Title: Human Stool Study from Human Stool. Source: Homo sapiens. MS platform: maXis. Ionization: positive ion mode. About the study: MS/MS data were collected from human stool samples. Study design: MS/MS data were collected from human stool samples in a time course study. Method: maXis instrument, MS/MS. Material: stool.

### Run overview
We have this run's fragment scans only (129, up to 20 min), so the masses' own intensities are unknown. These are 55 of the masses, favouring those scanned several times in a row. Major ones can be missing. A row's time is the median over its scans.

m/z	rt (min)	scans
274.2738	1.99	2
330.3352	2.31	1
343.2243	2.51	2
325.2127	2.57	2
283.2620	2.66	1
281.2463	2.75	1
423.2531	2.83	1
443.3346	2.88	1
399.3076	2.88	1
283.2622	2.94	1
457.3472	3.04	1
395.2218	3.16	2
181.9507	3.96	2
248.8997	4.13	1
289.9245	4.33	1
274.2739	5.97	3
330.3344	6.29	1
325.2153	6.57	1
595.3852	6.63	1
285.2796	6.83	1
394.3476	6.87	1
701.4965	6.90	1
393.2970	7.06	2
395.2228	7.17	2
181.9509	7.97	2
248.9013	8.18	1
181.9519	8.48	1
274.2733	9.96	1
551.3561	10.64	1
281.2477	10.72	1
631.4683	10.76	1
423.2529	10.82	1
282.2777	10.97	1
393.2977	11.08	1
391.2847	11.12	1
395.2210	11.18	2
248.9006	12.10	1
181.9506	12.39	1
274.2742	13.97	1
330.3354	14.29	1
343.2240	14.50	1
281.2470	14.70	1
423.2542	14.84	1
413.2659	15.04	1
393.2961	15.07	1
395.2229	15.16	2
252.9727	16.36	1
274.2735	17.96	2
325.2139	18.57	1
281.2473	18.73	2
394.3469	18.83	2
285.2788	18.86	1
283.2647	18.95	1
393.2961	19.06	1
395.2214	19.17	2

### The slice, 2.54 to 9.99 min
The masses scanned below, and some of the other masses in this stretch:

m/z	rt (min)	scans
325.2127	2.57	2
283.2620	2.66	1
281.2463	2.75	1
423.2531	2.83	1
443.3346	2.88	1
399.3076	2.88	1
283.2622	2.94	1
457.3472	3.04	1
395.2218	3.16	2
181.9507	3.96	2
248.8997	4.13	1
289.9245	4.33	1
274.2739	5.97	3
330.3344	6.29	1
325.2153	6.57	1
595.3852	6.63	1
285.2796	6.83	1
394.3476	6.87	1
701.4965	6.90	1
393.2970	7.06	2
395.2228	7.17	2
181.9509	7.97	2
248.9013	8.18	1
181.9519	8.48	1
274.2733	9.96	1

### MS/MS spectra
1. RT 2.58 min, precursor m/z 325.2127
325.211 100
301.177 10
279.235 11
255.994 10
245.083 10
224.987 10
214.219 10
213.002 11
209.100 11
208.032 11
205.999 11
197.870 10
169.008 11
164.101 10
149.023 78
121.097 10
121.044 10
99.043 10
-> Ion formula C20H30NaO2+; adduct and structure open. This ion alone may not settle the call. Some main peaks are unassigned, so the spectrum may be mixed.

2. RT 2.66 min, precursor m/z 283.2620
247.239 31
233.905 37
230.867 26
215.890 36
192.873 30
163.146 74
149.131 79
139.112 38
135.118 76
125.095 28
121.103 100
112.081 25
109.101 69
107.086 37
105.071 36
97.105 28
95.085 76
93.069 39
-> Ion formula C18H35O2+; adduct and structure open. A better scan would help confirm this.

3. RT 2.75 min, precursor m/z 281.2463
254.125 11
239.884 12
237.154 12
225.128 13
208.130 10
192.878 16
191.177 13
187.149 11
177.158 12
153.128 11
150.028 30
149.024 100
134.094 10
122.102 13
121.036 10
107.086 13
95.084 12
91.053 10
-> Low-mass fragments fit 107.086 C8H11+. No formula scored well. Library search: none.

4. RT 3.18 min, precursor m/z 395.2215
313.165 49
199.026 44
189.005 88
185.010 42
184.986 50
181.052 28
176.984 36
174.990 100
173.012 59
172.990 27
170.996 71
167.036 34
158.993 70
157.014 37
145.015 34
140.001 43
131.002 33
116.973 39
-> Likely metal adduct ion. A better scan would help confirm this.

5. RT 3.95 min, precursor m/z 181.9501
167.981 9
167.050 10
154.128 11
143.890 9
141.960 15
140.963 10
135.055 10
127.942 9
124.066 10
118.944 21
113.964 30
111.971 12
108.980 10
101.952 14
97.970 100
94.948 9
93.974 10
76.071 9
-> Likely inorganic or metal-containing ion. A better scan would help confirm this.

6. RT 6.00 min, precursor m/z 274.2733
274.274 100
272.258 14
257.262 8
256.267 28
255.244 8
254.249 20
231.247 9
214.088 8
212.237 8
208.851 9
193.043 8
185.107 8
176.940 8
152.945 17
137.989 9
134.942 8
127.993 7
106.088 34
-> Tentative composition C16H36NO2+.

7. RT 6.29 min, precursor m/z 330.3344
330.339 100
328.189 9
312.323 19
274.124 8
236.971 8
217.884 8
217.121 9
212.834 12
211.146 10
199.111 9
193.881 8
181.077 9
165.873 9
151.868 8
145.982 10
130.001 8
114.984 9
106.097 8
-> Tentative composition C20H44NO2+. A better scan would help confirm this.

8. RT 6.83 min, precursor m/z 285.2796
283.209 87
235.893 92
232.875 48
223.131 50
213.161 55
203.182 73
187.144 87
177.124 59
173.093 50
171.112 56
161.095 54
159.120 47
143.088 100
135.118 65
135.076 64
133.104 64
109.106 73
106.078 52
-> Tentative composition C18H37O2+. A better scan would help confirm this.

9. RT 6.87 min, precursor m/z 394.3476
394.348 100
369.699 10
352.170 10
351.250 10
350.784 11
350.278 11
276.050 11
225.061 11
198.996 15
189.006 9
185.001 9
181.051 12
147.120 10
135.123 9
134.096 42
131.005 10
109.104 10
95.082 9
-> [M+H]+ of C28H43N; probably DODPA, CC(C)(C)CC(C)(C)c1ccc(Nc2ccc(C(C)(C)CC(C)(C)C)cc2)cc1 or a near isomer.

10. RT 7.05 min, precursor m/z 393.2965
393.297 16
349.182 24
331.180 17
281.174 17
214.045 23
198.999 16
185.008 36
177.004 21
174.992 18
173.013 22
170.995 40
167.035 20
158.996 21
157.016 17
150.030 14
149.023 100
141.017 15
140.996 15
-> Tentative composition C22H42NaO4+. A better scan would help confirm this. Some main peaks are unassigned, so the spectrum may be mixed.

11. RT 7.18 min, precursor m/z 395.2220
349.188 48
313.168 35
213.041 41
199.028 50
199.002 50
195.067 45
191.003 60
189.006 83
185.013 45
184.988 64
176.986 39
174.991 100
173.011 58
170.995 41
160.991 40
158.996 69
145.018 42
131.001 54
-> Likely metal adduct ion. A better scan would help confirm this.

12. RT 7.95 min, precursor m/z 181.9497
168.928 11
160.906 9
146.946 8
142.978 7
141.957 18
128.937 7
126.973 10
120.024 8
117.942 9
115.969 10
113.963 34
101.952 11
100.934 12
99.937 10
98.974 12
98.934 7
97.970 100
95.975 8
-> Likely inorganic or metal-containing ion. A better scan would help confirm this.

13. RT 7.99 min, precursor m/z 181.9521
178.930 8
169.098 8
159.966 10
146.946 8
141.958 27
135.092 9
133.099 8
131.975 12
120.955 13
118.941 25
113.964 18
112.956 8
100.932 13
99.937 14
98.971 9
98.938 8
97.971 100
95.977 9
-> Likely inorganic or metal-containing ion.

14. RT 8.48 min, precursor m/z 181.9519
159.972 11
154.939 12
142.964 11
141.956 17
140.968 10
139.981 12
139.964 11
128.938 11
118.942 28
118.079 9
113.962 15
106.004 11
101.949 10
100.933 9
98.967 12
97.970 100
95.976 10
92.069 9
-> Likely inorganic or metal-containing ion. A better scan would help confirm this.

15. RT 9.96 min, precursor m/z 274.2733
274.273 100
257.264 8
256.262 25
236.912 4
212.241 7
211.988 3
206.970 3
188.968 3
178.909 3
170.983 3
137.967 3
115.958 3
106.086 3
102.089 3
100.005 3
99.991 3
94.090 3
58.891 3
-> Tentative composition C16H36NO2+.

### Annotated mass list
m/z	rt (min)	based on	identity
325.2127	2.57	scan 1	probably C20H30NaO2+ (the spectrum may be mixed)
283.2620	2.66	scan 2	probably C18H35O2+
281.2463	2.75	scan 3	unassigned
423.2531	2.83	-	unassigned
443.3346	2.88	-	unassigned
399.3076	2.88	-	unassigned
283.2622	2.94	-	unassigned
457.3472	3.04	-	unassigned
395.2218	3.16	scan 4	probably a metal adduct ion
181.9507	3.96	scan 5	probably an inorganic or metal-containing ion
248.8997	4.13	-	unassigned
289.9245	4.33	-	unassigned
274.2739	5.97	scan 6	tentatively C16H36NO2+
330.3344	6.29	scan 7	tentatively C20H44NO2+
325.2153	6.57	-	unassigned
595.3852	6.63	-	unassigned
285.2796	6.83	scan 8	tentatively C18H37O2+
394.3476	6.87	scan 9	likely DODPA or an isomer, C28H43N [M+H]+, usually a lab contaminant
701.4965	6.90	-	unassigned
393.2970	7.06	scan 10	tentatively C22H42NaO4+ (the spectrum may be mixed)
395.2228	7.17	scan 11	probably a metal adduct ion
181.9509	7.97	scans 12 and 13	probably an inorganic or metal-containing ion
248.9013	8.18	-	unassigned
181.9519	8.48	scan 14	probably an inorganic or metal-containing ion
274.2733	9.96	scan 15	tentatively C16H36NO2+